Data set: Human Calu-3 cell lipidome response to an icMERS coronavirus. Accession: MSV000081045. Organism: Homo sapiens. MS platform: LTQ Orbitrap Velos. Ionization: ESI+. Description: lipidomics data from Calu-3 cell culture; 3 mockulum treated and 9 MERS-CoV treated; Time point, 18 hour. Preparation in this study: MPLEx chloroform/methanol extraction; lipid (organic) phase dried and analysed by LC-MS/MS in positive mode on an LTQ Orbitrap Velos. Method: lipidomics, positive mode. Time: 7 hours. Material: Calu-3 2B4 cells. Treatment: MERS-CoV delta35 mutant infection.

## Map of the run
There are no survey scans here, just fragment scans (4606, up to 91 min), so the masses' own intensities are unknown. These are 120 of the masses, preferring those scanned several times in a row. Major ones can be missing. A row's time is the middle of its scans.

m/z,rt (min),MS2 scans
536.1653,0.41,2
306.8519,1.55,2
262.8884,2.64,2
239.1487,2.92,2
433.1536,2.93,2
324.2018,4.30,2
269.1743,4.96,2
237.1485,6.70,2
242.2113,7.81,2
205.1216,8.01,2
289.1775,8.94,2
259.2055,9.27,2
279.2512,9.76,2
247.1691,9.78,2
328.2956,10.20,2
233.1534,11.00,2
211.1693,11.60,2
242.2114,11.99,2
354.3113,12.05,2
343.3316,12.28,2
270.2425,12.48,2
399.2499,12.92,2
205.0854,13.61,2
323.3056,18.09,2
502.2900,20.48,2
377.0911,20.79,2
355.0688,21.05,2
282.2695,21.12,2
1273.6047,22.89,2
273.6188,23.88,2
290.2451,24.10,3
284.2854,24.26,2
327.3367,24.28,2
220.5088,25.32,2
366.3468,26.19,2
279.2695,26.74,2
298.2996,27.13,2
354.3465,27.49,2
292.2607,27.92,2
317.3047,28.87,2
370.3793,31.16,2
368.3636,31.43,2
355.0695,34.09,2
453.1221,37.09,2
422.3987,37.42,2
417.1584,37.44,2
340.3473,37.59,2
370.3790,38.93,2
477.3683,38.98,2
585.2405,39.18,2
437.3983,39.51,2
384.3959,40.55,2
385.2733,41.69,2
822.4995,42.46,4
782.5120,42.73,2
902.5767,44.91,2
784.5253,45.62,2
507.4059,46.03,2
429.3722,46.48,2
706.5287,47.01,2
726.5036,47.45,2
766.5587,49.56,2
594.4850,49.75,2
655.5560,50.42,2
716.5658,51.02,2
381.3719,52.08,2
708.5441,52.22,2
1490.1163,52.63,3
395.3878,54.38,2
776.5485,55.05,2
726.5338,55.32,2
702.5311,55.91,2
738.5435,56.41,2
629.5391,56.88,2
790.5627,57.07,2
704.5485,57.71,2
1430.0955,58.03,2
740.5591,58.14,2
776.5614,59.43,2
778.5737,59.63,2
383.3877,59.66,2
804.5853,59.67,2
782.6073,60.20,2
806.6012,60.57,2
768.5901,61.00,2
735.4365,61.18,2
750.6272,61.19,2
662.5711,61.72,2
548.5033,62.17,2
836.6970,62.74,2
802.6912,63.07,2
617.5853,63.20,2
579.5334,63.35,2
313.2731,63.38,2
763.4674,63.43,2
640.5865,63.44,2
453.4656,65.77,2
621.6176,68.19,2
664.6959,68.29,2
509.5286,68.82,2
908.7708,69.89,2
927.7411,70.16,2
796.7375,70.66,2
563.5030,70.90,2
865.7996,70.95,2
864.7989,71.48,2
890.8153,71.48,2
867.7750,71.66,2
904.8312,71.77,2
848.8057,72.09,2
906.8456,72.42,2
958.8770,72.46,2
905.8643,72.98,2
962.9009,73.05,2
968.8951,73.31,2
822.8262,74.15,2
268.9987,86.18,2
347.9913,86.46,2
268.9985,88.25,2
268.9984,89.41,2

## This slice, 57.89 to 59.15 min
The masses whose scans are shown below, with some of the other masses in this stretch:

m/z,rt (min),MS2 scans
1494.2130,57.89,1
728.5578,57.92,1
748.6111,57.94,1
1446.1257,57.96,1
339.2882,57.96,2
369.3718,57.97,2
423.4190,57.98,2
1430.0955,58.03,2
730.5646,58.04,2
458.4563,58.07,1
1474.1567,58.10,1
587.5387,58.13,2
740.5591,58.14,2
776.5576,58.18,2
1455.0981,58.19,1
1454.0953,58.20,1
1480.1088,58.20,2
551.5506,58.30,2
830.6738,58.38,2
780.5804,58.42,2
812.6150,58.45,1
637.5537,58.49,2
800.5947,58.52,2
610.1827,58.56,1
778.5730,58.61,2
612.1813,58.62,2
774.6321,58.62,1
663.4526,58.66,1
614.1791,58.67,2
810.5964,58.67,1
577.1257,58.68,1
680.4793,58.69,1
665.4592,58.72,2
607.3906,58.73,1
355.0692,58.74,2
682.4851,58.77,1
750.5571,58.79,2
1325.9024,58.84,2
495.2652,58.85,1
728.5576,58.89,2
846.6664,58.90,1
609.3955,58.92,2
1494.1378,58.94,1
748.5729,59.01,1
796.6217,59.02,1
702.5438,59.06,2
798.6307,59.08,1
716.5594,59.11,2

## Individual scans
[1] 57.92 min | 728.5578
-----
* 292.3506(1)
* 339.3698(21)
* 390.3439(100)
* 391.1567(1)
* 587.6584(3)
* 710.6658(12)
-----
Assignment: Best ion formula, uncertain: C41H79NO7P+. This scan alone may not settle the call.

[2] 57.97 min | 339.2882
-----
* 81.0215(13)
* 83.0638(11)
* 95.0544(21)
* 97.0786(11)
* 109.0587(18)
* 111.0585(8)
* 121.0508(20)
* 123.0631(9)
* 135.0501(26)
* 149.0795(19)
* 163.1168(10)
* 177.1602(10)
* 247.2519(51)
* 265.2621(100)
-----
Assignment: Composition C21H39O3+; not identified further. This scan alone may not settle the call. Much of the strong signal is not assigned to this ion.

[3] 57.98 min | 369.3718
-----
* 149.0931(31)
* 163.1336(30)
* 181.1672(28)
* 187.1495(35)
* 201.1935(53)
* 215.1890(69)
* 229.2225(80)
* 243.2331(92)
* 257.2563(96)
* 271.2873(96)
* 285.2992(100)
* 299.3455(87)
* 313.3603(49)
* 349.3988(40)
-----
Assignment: Best ion formula, uncertain: C24H49O2+. This scan alone may not settle the call. Much of the strong signal is not assigned to this ion.

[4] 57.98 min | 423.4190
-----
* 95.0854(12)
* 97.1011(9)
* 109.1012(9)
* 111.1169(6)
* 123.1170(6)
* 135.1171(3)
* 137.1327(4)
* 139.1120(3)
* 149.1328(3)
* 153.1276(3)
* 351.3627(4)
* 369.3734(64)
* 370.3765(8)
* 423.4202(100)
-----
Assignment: Formula candidates: C28H55O2+, score 0.89. If right, neutral C28H54O2, [M+H]+. If C28H55O2+: assigned ions: 369.3734 C24H49O2+, 351.3627 C24H47O+, 153.1276 C10H17O+, 149.1328 C11H17+, 139.1120 C9H15O+, 137.1327 C10H17+, 135.1171 C10H15+, 123.1170 C9H15+, 111.1169 C8H15+, 109.1012 C8H13+, 97.1011 C7H13+, 95.0854 C7H11+.

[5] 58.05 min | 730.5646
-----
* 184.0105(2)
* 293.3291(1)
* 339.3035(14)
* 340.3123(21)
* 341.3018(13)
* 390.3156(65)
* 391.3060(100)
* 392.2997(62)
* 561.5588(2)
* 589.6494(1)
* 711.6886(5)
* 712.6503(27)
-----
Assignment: Best ion formula, uncertain: C41H79NO7P+. The selected precursor is its M+2 isotope peak.

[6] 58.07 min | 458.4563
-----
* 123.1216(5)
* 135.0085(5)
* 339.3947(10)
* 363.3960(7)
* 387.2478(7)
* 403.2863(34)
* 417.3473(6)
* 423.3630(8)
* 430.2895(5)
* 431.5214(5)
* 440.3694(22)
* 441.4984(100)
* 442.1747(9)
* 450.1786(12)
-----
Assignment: Best ion formula, uncertain: C28H60NO3+. This scan alone may not settle the call. Much of the strong signal is not assigned to this ion.

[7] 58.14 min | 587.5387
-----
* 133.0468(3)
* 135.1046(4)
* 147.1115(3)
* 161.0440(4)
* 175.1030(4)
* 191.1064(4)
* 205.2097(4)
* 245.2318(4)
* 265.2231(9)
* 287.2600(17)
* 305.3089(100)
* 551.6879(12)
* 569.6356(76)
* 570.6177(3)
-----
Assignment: Best ion formula, uncertain: C39H71O3+. This scan alone may not settle the call. Much of the strong signal is not assigned to this ion.

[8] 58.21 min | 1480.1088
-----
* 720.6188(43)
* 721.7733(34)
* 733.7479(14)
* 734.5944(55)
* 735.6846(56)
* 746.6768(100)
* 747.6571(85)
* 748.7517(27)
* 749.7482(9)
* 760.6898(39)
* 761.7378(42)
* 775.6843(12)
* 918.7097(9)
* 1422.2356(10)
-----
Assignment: Best ion formula, uncertain: C84H157N2O14P2+. This ion alone may not settle the call. Much of the strong signal is not assigned to this ion.

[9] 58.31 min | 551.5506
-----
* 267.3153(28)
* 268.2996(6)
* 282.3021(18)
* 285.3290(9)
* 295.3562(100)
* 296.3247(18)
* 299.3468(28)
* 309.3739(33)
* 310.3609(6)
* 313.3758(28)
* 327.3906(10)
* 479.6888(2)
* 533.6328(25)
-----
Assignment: Composition C35H71N2O2+; not identified further. This scan alone may not settle the call. Much of the strong signal is not assigned to this ion.

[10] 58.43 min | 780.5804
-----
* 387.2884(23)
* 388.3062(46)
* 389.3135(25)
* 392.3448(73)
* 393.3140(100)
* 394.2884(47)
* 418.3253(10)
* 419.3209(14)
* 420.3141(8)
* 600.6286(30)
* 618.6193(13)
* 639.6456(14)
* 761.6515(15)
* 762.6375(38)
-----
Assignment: Best ion formula, uncertain: C45H81NO7P+. Confidence 0.85. Likely class: Glycerophospholipids. The selected precursor is its M+2 isotope peak.

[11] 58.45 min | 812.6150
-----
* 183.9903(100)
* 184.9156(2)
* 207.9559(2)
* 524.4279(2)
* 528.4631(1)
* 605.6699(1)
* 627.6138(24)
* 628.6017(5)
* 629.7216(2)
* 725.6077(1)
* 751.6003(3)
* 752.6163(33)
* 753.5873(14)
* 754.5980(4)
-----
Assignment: Best ion formula, uncertain: C46H87NO8P+. This scan alone may not settle the call.

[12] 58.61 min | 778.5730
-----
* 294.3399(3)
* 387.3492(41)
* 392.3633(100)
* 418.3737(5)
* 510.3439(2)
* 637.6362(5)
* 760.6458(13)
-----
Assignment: Composition C45H81NO7P+; not identified further. Confidence 0.95. Likely class: Glycerophospholipids. This scan alone may not settle the call.
Annotated peaks:
- 387.3492: C26H45NO+•

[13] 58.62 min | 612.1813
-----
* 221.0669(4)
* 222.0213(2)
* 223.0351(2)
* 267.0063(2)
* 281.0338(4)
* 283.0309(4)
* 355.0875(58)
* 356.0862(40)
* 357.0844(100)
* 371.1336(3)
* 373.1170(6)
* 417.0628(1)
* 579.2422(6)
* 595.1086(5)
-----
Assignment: Likely siloxane background ion. This scan alone may not settle the call. Confidence 0.93.

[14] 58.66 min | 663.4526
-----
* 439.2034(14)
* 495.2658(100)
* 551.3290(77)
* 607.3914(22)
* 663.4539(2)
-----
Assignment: Likely Tris(2,4-di-tert-butylphenyl)phosphate, CC(C)(C)c1ccc(OP(=O)(Oc2ccc(C(C)(C)C)cc2C(C)(C)C)Oc2ccc(C(C)(C)C)cc2C(C)(C)C)c(C(C)(C)C)c1 or a close isomer (C42H63O4P, [M+H]+). Confidence 0.75. Likely class: Organic phosphoric acids and derivatives.
Annotated peaks:
- 663.4539: precursor
- 607.3914: C38H56O4P+ loss of C4H8
- 551.3290: C34H48O4P+
- 495.2658: C30H40O4P+
- 439.2034: C26H32O4P+
Candidates for C42H63O4P [M+H]+, with the chance of each:
- Tris(2,4-di-tert-butylphenyl)phosphate, CC(C)(C)c1ccc(OP(=O)(Oc2ccc(C(C)(C)C)cc2C(C)(C)C)Oc2ccc(C(C)(C)C)cc2C(C)(C)C)c(C(C)(C)C)c1 (0.40)
- tris(3,5-ditert-butylphenyl) phosphate, CC(C)(C)c1cc(OP(=O)(Oc2cc(C(C)(C)C)cc(C(C)(C)C)c2)Oc2cc(C(C)(C)C)cc(C(C)(C)C)c2)cc(C(C)(C)C)c1 (0.04)
- other (0.56)

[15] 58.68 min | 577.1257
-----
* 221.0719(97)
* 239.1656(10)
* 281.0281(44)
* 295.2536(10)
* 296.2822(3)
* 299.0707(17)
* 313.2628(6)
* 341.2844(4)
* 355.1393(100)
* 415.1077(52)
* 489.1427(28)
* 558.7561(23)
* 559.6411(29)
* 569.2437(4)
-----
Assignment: Likely siloxane background ion. This scan alone may not settle the call. Confidence 0.93.

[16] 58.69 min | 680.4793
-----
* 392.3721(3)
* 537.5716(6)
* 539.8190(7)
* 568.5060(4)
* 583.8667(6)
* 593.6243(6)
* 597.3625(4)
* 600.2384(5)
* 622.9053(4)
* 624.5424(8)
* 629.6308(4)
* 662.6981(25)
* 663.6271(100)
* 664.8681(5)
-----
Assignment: Best ion formula, uncertain: C42H67NO4P+. This ion alone may not settle the call. Much of the strong signal is not assigned to this ion.

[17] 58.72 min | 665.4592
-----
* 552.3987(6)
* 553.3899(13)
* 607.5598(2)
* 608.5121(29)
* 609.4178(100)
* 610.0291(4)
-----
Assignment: Composition C42H64O4P+; not identified further. The selected precursor is its M+2 isotope peak.

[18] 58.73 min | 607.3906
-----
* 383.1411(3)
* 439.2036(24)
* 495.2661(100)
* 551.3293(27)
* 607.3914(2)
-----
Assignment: Ion C38H56O4P+, likely [M+H]+ of C38H55O4P; structure open. Confidence 0.88. Likely class: Organic phosphoric acids and derivatives.
Annotated peaks:
- 607.3914: precursor
- 551.3293: C34H48O4P+ loss of C4H8
- 495.2661: C30H40O4P+
- 439.2036: C26H32O4P+
Candidates for C38H55O4P [M+H]+, with the chance of each:
- CC(C)(C)c1ccc(OP(=O)(Oc2ccc(C(C)(C)C)cc2C(C)(C)C)Oc2ccc(C(C)(C)C)cc2C(C)(C)C)cc1 (in silico) (0.16)
- (2-tert-butylphenyl) bis(2,4-ditert-butylphenyl) phosphate, CC(C)(C)c1ccc(OP(=O)(Oc2ccccc2C(C)(C)C)Oc2ccc(C(C)(C)C)cc2C(C)(C)C)c(C(C)(C)C)c1 (0.04)
- other (0.80)

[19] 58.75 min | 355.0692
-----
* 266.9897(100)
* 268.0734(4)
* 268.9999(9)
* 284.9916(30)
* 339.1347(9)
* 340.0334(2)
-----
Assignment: Likely siloxane background ion. This scan alone may not settle the call. Confidence 0.93.

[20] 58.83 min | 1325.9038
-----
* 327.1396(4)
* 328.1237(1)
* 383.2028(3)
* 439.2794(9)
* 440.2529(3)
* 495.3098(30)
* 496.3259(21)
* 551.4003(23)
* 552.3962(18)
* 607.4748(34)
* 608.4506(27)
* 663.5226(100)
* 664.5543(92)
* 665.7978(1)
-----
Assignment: Best ion formula, uncertain: C84H127O8P2+. This ion alone may not settle the call. Much of the strong signal is not assigned to this ion.

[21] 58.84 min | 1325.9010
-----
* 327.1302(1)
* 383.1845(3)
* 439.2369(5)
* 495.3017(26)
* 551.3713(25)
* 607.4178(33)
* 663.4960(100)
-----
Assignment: Best ion formula, uncertain: C84H127O8P2+. This ion alone may not settle the call. Much of the strong signal is not assigned to this ion.

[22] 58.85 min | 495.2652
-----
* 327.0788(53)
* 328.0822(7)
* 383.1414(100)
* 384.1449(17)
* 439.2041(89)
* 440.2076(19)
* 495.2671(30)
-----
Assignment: Tentatively tris(4-tert-butylphenyl) phosphate, CC(C)(C)c1ccc(OP(=O)(Oc2ccc(C(C)(C)C)cc2)Oc2ccc(C(C)(C)C)cc2)cc1 (C30H39O4P, [M+H]+). Confidence 0.54. Likely class: Organic phosphoric acids and derivatives.
Annotated peaks:
- 495.2671: precursor
- 439.2041: C26H32O4P+ loss of C4H8
- 383.1414: C22H24O4P+
- 327.0788: C18H16O4P+
Candidates for C30H39O4P [M+H]+, with the chance of each:
- tris(4-tert-butylphenyl) phosphate, CC(C)(C)c1ccc(OP(=O)(Oc2ccc(C(C)(C)C)cc2)Oc2ccc(C(C)(C)C)cc2)cc1 (0.54)
- Tris(tert-butylphenyl) phosphate, CC(C)(C)c1ccccc1OP(=O)(Oc1ccccc1C(C)(C)C)Oc1ccccc1C(C)(C)C (0.09)
- tris[4-(2-methylpropyl)phenyl] phosphate, CC(C)Cc1ccc(OP(=O)(Oc2ccc(CC(C)C)cc2)Oc2ccc(CC(C)C)cc2)cc1 (0.06)
- other (0.31)

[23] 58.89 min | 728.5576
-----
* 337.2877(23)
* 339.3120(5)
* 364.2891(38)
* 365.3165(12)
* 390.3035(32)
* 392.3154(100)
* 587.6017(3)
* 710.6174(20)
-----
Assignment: Best ion formula, uncertain: C41H79NO7P+. This scan alone may not settle the call. Confidence 0.70.
Annotated peaks:
- 392.3154: C24H42NO3+
- 365.3165: C20H46O3P+

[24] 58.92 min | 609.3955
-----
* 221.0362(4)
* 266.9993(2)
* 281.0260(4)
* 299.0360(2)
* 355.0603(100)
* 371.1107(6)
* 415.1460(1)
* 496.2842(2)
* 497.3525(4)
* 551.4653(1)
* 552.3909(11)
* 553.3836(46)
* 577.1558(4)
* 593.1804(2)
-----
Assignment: Likely siloxane background ion. This scan alone may not settle the call. Confidence 0.93.

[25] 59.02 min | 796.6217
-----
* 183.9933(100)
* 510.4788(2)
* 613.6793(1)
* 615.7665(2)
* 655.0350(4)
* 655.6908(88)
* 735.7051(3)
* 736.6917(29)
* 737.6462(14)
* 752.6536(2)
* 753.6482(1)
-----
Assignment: Best ion formula, uncertain: C46H87NO7P+. This scan alone may not settle the call. Much of the strong signal is not assigned to this ion.

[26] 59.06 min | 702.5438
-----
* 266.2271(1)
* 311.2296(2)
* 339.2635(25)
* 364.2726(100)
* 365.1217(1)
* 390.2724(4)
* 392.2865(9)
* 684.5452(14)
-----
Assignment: Composition C39H77NO7P+; not identified further. Confidence 0.97. Likely class: Glycerophospholipids. This scan alone may not settle the call.

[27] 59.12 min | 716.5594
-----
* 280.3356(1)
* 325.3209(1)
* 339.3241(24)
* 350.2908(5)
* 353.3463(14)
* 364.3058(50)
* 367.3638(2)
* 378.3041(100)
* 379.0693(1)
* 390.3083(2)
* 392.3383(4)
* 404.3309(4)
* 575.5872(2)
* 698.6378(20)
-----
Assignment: Composition C40H79NO7P+; not identified further. This scan alone may not settle the call.

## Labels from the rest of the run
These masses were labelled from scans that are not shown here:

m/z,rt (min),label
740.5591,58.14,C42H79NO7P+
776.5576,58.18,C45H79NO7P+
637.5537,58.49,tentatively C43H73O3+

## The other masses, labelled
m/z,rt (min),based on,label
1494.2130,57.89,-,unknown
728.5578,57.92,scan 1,tentatively C41H79NO7P+
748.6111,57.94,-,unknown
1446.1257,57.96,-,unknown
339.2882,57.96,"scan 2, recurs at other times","probably C21H39O3+ (the spectrum may be mixed) (perhaps background, or a peak's tail)"
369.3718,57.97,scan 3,tentatively C24H49O2+ (the spectrum may be mixed)
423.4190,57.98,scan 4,unknown
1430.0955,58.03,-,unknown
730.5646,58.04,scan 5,perhaps an isotope peak of C41H79NO7P+
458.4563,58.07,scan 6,tentatively C28H60NO3+ (the spectrum may be mixed)
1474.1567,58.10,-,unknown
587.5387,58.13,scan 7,tentatively C39H71O3+ (the spectrum may be mixed)
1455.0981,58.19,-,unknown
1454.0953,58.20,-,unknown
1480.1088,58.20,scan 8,tentatively C84H157N2O14P2+ (the spectrum may be mixed)
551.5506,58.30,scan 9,probably C35H71N2O2+ (the spectrum may be mixed)
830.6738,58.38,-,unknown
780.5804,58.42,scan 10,perhaps an isotope peak of C45H81NO7P+
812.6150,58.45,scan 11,tentatively C46H87NO8P+
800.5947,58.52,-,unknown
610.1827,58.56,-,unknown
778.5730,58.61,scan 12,probably C45H81NO7P+
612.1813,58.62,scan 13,probably a siloxane background ion
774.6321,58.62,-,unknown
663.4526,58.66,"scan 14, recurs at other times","likely Tris(2,4-di-tert-butylphenyl)phosphate or an isomer, C42H63O4P [M+H]+, usually a lab contaminant (perhaps background, or a peak's tail)"
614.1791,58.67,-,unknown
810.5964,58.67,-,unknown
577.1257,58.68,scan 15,probably a siloxane background ion
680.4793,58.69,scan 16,tentatively C42H67NO4P+ (the spectrum may be mixed)
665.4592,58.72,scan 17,perhaps an isotope peak of C42H64O4P+
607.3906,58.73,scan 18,probably C38H55O4P [M+H]+
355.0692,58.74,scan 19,probably a siloxane background ion
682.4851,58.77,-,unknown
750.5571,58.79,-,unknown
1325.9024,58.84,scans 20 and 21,tentatively C84H127O8P2+ (the spectrum may be mixed)
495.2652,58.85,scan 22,"tentatively tris(4-tert-butylphenyl) phosphate, C30H39O4P [M+H]+, usually a lab contaminant"
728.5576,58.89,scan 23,tentatively C41H79NO7P+
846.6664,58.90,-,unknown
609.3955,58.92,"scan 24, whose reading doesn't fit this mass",unknown
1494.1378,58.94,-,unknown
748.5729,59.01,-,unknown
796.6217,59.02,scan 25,tentatively C46H87NO7P+ (the spectrum may be mixed)
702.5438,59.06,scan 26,probably C39H77NO7P+
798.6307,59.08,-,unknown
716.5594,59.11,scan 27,probably C40H79NO7P+